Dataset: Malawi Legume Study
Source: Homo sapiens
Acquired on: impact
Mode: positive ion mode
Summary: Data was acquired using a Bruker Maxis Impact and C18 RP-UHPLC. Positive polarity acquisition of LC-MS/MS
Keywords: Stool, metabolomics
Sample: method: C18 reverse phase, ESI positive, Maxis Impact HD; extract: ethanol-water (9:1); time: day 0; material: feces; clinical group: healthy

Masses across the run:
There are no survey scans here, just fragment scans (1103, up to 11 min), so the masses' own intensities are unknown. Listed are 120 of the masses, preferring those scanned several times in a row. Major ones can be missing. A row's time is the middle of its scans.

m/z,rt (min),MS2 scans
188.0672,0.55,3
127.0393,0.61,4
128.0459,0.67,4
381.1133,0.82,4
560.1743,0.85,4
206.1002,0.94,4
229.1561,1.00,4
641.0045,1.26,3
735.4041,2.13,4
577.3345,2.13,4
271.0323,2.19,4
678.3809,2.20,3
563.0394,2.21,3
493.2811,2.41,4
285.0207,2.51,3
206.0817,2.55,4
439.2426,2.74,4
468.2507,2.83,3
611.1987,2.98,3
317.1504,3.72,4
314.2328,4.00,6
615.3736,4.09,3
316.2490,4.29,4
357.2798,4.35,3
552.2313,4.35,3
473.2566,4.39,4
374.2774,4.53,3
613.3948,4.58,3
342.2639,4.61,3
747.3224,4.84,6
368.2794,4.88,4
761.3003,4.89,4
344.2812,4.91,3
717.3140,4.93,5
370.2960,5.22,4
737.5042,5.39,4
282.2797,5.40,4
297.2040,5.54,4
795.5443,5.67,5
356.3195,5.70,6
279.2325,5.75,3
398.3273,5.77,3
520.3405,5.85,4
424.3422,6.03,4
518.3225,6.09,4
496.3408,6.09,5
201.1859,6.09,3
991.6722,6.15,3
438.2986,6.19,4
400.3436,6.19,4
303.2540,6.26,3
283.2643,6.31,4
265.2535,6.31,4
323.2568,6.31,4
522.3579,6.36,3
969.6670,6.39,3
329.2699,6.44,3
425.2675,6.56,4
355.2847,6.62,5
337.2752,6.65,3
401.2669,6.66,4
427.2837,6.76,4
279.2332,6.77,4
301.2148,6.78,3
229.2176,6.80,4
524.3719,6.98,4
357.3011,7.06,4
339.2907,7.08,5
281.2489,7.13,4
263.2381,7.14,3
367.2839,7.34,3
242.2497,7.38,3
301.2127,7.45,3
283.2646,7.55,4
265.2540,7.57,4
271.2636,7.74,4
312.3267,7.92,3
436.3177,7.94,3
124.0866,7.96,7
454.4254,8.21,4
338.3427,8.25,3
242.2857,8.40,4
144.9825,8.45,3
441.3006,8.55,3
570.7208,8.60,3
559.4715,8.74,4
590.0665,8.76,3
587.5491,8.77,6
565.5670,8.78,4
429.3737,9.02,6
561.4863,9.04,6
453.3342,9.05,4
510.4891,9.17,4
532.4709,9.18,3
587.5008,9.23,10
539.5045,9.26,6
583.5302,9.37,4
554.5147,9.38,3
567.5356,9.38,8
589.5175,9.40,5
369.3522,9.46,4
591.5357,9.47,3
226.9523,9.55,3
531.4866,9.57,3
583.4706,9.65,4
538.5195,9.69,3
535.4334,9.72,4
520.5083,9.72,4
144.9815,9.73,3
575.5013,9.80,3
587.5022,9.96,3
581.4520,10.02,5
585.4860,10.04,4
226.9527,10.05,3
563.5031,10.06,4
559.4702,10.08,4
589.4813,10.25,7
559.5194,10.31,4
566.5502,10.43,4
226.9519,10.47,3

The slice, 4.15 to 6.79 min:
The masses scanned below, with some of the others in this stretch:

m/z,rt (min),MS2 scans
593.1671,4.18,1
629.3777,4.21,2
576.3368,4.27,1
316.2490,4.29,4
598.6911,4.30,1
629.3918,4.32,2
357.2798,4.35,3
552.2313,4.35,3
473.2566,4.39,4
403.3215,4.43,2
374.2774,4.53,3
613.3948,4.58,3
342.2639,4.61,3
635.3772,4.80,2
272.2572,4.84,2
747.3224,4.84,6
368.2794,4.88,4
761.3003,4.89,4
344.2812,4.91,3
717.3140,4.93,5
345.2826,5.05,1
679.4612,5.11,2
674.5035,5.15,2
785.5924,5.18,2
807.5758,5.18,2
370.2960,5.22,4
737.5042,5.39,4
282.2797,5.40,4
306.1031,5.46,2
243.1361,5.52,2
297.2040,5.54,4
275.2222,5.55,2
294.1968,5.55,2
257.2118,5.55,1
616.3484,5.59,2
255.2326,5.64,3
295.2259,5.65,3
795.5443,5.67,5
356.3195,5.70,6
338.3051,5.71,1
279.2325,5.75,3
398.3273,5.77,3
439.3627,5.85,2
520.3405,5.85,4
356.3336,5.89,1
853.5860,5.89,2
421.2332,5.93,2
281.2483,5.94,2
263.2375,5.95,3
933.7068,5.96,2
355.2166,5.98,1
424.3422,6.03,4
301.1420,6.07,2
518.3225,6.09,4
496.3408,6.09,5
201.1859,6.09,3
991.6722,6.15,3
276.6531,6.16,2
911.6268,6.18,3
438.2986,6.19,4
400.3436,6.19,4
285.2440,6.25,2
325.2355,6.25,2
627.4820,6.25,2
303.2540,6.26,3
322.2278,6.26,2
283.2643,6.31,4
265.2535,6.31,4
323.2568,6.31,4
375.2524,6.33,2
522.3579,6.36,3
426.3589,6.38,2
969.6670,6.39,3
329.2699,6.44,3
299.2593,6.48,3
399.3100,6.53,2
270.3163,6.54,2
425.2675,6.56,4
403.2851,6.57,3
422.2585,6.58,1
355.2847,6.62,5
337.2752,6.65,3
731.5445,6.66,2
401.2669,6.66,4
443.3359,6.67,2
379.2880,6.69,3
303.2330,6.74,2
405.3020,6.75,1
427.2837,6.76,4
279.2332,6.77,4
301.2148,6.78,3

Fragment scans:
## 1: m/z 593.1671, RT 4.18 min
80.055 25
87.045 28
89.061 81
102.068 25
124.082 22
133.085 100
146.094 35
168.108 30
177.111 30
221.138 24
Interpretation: By mass alone: 89.061 C4H9O2+, 87.045 C4H7O2+. No confident formula. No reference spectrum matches.

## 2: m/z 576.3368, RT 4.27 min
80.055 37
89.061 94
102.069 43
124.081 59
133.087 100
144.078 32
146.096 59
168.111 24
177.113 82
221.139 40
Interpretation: By mass alone: 133.087 C6H13O3+, 89.061 C4H9O2+. No confident formula. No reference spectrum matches.

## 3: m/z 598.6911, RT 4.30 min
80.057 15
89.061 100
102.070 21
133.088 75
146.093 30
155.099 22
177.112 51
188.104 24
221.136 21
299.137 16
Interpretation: By mass alone: 89.061 C4H9O2+. No confident formula. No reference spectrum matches.

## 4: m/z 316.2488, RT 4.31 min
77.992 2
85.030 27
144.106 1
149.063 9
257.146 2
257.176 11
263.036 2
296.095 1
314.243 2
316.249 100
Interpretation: Composition C17H34NO4+; not identified further. Confidence 1.00.
Assigned peaks:
- 85.030 = C4H5O2+
- 257.176 = C14H25O4+ (loss of C3H9N)
- 316.249 = C17H34NO4+ precursor

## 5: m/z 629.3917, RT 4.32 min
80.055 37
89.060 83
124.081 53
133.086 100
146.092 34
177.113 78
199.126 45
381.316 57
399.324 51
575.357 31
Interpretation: Ion C33H57O11+, likely [M+H]+ of C33H56O11; structure open.

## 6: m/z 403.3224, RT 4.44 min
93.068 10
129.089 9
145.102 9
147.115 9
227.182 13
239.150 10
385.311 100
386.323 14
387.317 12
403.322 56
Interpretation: Composition C26H43O3+; not identified further. Confidence 0.96.
Assigned peaks:
- 145.102 = C11H13+
- 227.182 = C17H23+
- 385.311 = C26H41O2+ (loss of H2O)
- 403.322 = C26H43O3+ precursor

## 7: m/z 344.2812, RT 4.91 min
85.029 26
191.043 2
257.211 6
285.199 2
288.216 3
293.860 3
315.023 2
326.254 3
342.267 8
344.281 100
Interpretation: Composition C19H38NO4+; not identified further. Confidence 0.98.
Assigned peaks:
- 85.029 = C4H5O2+
- 257.211 = C15H29O3+ (loss of C4H9NO)
- 288.216 = C15H30NO4+ (loss of C4H8)
- 344.281 = C19H38NO4+ precursor

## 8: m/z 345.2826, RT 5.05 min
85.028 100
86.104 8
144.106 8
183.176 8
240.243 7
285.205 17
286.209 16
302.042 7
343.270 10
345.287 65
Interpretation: Precursor loses C3H9N to 286.209. By mass alone: 85.028 C4H5O2+. Formula candidates: C20H41O2S+ 0.13. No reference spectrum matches.

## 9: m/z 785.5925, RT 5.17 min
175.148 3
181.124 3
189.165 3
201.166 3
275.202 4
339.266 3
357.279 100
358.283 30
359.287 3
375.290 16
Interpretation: Composition C48H81O8+; not identified further. Confidence 1.00. Class: Steroids and steroid derivatives.
Assigned peaks:
- 357.279 = C24H37O2+
- 375.290 = C24H39O3+

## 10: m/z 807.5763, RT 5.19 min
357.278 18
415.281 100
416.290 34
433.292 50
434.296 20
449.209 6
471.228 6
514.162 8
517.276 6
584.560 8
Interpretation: Composition C48H80NaO8+; not identified further. Confidence 0.95.
Assigned peaks:
- 415.281 = C24H40NaO4+
- 416.290 = C24H41NaO4+•
- 517.276 = C27H42NaO8+

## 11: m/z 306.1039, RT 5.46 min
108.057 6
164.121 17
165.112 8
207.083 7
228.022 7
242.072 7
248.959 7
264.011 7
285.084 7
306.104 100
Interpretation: Tentatively CCN(CC)c1nc(C)cc(OP(=S)(OC)OC)n1 (C11H20N3O3PS, [M+H]+).

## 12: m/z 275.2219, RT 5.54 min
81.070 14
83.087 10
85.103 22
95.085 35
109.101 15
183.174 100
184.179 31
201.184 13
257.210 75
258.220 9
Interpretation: Likely the lipid MG 12:0 (C15H30O4, [M+H]+). Confidence 0.89.
Assigned peaks:
- 81.070 = C6H9+
- 83.087 = C6H11+
- 85.103 = C6H13+
- 95.085 = C7H11+
- 109.101 = C8H13+
- 183.174 = C12H23O+ (loss of C3H8O3)

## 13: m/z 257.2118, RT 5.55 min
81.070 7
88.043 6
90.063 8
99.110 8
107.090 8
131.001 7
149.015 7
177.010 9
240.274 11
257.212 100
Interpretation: Tentative composition C15H29O3+. This scan alone may not settle the call.

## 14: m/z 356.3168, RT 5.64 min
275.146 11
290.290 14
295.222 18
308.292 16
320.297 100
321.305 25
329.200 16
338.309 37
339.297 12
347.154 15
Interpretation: Composition C21H42NO3+; not identified further. Confidence 0.98.
Assigned peaks:
- 320.297 = C21H38NO+ (loss of 2 H2O)
- 338.309 = C21H40NO2+ (loss of H2O)

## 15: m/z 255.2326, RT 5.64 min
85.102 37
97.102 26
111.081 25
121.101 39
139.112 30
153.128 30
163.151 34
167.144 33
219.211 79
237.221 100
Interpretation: Composition C16H31O2+; not identified further. Confidence 1.00.
Assigned peaks:
- 85.102 = C6H13+
- 97.102 = C7H13+
- 111.081 = C7H11O+
- 121.101 = C9H13+
- 139.112 = C9H15O+
- 153.128 = C10H17O+
- 167.144 = C11H19O+ (loss of C5H12O)
- 219.211 = C16H27+ (loss of 2 H2O)
- 237.221 = C16H29O+ (loss of H2O)

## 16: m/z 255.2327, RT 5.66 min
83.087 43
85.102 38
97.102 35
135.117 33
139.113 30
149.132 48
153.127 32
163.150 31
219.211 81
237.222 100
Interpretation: Composition C16H31O2+; not identified further. Confidence 1.00.
Assigned peaks:
- 83.087 = C6H11+
- 85.102 = C6H13+
- 97.102 = C7H13+
- 135.117 = C10H15+
- 139.113 = C9H15O+
- 153.127 = C10H17O+
- 219.211 = C16H27+ (loss of 2 H2O)
- 237.222 = C16H29O+ (loss of H2O)

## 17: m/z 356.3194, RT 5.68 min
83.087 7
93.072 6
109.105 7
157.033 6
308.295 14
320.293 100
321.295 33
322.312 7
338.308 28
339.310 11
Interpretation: Composition C21H42NO3+; not identified further. This scan alone may not settle the call.

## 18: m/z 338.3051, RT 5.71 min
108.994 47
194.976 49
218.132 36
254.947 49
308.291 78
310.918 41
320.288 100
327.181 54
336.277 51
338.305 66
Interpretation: Tentative composition C21H40NO2+. This scan alone may not settle the call.

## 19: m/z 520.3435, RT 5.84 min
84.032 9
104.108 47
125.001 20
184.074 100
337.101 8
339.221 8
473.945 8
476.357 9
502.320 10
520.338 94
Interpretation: Fragments are those of a lysophosphatidylcholine. Mass fits LPC 18:2, C26H50NO7P, as [M+H]+. The chain is known only by its carbons and double bonds.
Assigned peaks:
- 104.108 = C5H14NO+
- 125.001 = C2H6O4P+
- 184.074 = C5H15NO4P+
- 520.338 = C26H51NO7P+ precursor

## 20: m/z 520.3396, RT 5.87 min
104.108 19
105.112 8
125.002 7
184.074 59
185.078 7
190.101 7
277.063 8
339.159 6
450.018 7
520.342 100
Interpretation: [M+H]+ of LPC 18:2, C26H50NO7P (rule-based lipid annotation). Double-bond position and branching are not determined.
Assigned peaks:
- 104.108 = C5H14NO+
- 184.074 = C5H15NO4P+
- 339.159 = C14H28O7P+
- 520.342 = C26H51NO7P+ precursor

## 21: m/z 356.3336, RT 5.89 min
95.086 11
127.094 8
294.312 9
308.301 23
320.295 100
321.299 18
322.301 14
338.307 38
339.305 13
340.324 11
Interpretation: By mass alone: 95.086 C7H11+. No confident formula. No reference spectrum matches.

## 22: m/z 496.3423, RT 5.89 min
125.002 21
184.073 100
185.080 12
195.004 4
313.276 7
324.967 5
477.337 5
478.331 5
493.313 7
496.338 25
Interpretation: lysophosphatidylcholine; LPC 16:0; C24H50NO7P; [M+H]+. The spectrum gives chain length, not branching or attachment site.
Assigned peaks:
- 184.073 = C5H15NO4P+
- 313.276 = C19H37O3+
- 478.331 = C24H49NO6P+ (loss of H2O)
- 496.338 = C24H51NO7P+ precursor

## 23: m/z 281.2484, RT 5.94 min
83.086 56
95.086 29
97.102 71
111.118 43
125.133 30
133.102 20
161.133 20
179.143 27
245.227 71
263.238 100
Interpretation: Composition C18H33O2+; not identified further. Confidence 1.00.
Assigned peaks:
- 83.086 = C6H11+
- 95.086 = C7H11+
- 97.102 = C7H13+
- 111.118 = C8H15+
- 125.133 = C9H17+
- 133.102 = C10H13+
- 179.143 = C12H19O+
- 245.227 = C18H29+ (loss of 2 H2O)
- 263.238 = C18H31O+ (loss of H2O)

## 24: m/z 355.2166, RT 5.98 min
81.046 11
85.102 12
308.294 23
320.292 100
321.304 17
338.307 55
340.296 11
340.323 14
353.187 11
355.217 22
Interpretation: By mass alone: 85.102 C6H13+, 81.046 C4H5N2+. No confident formula. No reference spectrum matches.

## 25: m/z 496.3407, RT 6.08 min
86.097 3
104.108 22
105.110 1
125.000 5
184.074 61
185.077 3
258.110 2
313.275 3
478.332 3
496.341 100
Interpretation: LPC 16:0, C24H50NO7P, [M+H]+; lysophosphatidylcholine by its class-specific fragments.
Assigned peaks:
- 86.097 = C5H12N+
- 104.108 = C5H14NO+
- 125.000 = C2H6O4P+
- 184.074 = C5H15NO4P+
- 313.275 = C19H37O3+
- 478.332 = C24H49NO6P+ (loss of H2O)
- 496.341 = C24H51NO7P+ precursor

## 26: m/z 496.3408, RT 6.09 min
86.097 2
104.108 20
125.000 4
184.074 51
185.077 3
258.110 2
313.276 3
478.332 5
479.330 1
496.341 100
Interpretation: Fragments are those of a lysophosphatidylcholine. Mass fits LPC 16:0, C24H50NO7P, as [M+H]+.
Assigned peaks:
- 86.097 = C5H12N+
- 104.108 = C5H14NO+
- 125.000 = C2H6O4P+
- 184.074 = C5H15NO4P+
- 313.276 = C19H37O3+
- 478.332 = C24H49NO6P+ (loss of H2O)
- 496.341 = C24H51NO7P+ precursor

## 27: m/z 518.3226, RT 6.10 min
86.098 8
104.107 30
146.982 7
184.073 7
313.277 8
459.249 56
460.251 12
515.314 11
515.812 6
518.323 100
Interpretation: This mass peaks at the same time as that of scan 22, and the two masses fit one molecule, C24H50NO7P, as [M+H]+ there and [M+Na]+ here. Level 3: C24H50NO7P | [M+Na]+ | LPC 16:0 or isomer.
Assigned peaks:
- 86.098 = C5H12N+
- 104.107 = C5H14NO+
- 146.982 = C2H5NaO4P+
- 313.277 = C19H37O3+
- 459.249 = C21H41NaO7P+ (loss of C3H9N)
- 518.323 = C24H50NNaO7P+ precursor

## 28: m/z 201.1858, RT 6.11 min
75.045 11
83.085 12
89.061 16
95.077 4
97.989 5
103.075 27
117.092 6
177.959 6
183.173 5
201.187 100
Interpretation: Composition C12H25O2+; not identified further. Confidence 0.99.
Assigned peaks:
- 75.045 = C3H7O2+
- 103.075 = C5H11O2+ (loss of C7H14)
- 117.092 = C6H13O2+ (loss of C6H12)
- 201.187 = C12H25O2+ precursor

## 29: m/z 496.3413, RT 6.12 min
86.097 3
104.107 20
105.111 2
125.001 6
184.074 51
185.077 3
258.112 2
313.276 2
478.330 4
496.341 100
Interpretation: Fragments are those of a lysophosphatidylcholine. Mass fits LPC 16:0, C24H50NO7P, as [M+H]+. Branching and the place of the chain on the backbone are not determined.
Assigned peaks:
- 86.097 = C5H12N+
- 104.107 = C5H14NO+
- 125.001 = C2H6O4P+
- 184.074 = C5H15NO4P+
- 313.276 = C19H37O3+
- 478.330 = C24H49NO6P+ (loss of H2O)
- 496.341 = C24H51NO7P+ precursor

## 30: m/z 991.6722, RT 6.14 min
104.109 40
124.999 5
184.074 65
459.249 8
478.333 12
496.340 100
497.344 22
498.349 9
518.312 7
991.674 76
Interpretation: This mass peaks at the same time as that of scan 22, and together they fit one molecule, C24H50NO7P, as [M+H]+ there and [2M+H]+ here. That would make the ion C48H101N2O14P2+.
Assigned peaks:
- 124.999 = C4HN2O3+
- 184.074 = C5H15NO4P+
- 496.340 = C24H51NO7P+
- 991.674 = C48H101N2O14P2+ precursor

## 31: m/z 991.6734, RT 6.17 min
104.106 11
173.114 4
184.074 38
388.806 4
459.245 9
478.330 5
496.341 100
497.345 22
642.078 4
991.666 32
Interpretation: This mass peaks at the same time as that of scan 22, and together they fit one molecule, C24H50NO7P, as [M+H]+ there and [2M+H]+ here. The ion is then C48H101N2O14P2+.
Assigned peaks:
- 184.074 = C5H15NO4P+
- 478.330 = C24H49NO6P+
- 991.666 = C48H101N2O14P2+ precursor

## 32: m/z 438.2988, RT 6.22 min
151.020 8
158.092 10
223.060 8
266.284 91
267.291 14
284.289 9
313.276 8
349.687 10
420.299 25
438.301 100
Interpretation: Composition C21H45NO6P+; not identified further. Confidence 0.94.
Assigned peaks:
- 266.284 = C18H36N+
- 313.276 = C19H37O3+
- 438.301 = C21H45NO6P+ precursor

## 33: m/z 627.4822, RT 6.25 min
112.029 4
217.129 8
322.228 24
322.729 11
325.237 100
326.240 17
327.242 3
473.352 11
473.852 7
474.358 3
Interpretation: Composition C34H68NaO8+; not identified further. Confidence 0.99.
Assigned peaks:
- 473.352 = C26H49O7+

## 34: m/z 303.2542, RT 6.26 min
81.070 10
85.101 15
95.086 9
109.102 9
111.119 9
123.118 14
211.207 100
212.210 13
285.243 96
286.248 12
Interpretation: [M+H]+ of MG 14:0, C17H34O4; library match, given at the level the spectrum supports. The spectrum gives chain length, not branching or attachment site.
Assigned peaks:
- 81.070 = C6H9+
- 85.101 = C6H13+
- 95.086 = C7H11+
- 109.102 = C8H13+
- 123.118 = C9H15+
- 211.207 = C14H27O+ (loss of C3H8O3)
- 285.243 = C17H33O3+ (loss of H2O)

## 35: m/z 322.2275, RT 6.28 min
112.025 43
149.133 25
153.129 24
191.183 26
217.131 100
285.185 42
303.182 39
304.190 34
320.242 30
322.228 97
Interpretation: By mass alone: 149.133 C11H17+. No confident formula. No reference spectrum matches.

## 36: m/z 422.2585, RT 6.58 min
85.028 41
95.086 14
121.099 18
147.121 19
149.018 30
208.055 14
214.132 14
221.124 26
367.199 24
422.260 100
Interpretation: By mass alone: 95.086 C7H11+, 85.028 C4H5O2+. No confident formula. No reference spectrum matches.

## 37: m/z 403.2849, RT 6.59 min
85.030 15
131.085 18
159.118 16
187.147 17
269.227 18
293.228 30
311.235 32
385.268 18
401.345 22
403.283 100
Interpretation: Tentative composition C25H39O4+. This scan alone may not settle the call.

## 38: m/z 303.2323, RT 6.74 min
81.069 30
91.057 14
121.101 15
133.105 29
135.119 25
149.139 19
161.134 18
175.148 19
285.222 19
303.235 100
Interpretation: Composition C20H31O2+; not identified further.

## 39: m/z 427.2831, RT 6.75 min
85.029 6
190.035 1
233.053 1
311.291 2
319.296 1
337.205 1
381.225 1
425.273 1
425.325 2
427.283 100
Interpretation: Tentative composition C25H40NaO4+. This scan alone may not settle the call.

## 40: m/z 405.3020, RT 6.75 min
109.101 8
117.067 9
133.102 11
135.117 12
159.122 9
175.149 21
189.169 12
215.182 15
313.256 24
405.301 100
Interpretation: A weak lead: MG 22:5, C25H40O4, [M+H]+.

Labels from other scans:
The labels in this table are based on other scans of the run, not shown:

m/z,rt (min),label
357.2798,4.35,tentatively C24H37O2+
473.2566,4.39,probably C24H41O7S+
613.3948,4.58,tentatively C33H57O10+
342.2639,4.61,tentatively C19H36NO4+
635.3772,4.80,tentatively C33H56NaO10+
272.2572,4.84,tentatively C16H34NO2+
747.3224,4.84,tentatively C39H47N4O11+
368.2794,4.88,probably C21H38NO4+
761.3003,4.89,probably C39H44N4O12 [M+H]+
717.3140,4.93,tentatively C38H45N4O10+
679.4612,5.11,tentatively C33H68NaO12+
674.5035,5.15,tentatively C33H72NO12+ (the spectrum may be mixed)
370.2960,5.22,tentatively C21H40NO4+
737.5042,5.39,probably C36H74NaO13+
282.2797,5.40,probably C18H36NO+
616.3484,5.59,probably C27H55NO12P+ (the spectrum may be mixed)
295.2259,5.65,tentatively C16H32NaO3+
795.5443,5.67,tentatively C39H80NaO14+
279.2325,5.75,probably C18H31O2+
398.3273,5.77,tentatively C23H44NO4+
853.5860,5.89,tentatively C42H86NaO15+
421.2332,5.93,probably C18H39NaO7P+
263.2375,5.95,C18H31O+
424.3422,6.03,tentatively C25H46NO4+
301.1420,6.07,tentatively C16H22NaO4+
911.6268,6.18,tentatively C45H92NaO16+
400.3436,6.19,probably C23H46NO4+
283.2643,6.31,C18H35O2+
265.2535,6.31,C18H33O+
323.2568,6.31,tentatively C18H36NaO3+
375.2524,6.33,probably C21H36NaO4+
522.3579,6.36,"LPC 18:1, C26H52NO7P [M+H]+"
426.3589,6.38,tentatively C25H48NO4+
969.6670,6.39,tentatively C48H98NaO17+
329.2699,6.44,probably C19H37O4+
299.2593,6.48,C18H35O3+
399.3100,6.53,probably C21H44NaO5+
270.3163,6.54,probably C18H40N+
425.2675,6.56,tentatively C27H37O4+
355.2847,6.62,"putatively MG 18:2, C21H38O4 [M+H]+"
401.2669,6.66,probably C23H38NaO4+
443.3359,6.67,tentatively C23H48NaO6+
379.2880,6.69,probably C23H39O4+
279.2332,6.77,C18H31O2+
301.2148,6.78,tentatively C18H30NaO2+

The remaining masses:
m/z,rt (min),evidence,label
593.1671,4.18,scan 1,not assigned
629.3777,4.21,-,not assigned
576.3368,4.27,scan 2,not assigned
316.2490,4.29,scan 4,C17H34NO4+
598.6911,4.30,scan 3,not assigned
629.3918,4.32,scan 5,probably C33H56O11 [M+H]+
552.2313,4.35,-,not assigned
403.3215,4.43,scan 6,C26H43O3+
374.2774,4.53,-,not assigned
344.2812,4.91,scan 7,C19H38NO4+
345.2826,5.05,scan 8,not assigned
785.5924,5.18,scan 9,C48H81O8+
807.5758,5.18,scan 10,C48H80NaO8+
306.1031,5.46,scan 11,"tentatively CCN(CC)c1nc(C)cc(OP(=S)(OC)OC)n1, C11H20N3O3PS [M+H]+"
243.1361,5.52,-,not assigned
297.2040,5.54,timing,probably [M+Na]+ of the molecule that gives 275.2222 (likely MG 12:0)
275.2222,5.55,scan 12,"likely MG 12:0, C15H30O4 [M+H]+"
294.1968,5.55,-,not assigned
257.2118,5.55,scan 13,tentatively C15H29O3+
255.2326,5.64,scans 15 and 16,C16H31O2+
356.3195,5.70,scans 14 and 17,C21H42NO3+
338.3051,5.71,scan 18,tentatively C21H40NO2+
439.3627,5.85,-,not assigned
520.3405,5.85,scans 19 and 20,"LPC 18:2, C26H50NO7P [M+H]+"
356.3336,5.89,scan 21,not assigned
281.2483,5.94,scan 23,C18H33O2+
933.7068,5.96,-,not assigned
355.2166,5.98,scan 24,not assigned
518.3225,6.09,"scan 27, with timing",probably [M+Na]+ of the molecule that gives 496.3408 (LPC 16:0)
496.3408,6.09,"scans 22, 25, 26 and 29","LPC 16:0, C24H50NO7P [M+H]+"
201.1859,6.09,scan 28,C12H25O2+
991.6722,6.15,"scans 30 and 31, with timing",probably [2M+H]+ of the molecule that gives 496.3408 (LPC 16:0)
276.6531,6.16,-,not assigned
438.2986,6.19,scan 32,C21H45NO6P+
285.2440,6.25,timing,probably [M+H-H2O]+ of the molecule that gives 303.2540 (putatively MG 14:0)
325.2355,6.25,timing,probably [M+Na]+ of the molecule that gives 303.2540 (putatively MG 14:0)
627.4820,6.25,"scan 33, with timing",probably [2M+Na]+ of the molecule that gives 303.2540 (putatively MG 14:0)
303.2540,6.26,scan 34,"putatively MG 14:0, C17H34O4 [M+H]+"
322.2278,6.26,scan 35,not assigned
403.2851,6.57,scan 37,tentatively C25H39O4+
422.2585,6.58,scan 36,not assigned
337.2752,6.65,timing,probably [M+H-H2O]+ of the molecule that gives 355.2847 (putatively MG 18:2)
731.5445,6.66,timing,probably [2M+Na]+ of the molecule that gives 355.2847 (putatively MG 18:2)
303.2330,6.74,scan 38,probably C20H31O2+
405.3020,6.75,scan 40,"tentatively MG 22:5, C25H40O4 [M+H]+"
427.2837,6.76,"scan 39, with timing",probably [M+Na]+ of the molecule that gives 405.3020 (tentatively MG 22:5)

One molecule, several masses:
- At 5.55 min, 2 masses probably come from one molecule, likely MG 12:0 (C15H30O4): 275.2222 [M+H]+ and 297.2040 [M+Na]+.
- At 6.09 min, 3 masses probably come from one molecule, LPC 16:0 (C24H50NO7P): 496.3408 [M+H]+, 518.3225 [M+Na]+ and 991.6722 [2M+H]+.
- At 6.26 min, 4 masses probably come from one molecule, putatively MG 14:0 (C17H34O4): 303.2540 [M+H]+, 325.2355 [M+Na]+, 285.2440 [M+H-H2O]+ and 627.4820 [2M+Na]+.
- At 6.62 min, 3 masses probably come from one molecule, putatively MG 18:2 (C21H38O4): 355.2847 [M+H]+, 337.2752 [M+H-H2O]+ and 731.5445 [2M+Na]+.
- At 6.75 min, 2 masses probably come from one molecule, tentatively MG 22:5 (C25H40O4): 405.3020 [M+H]+ and 427.2837 [M+Na]+.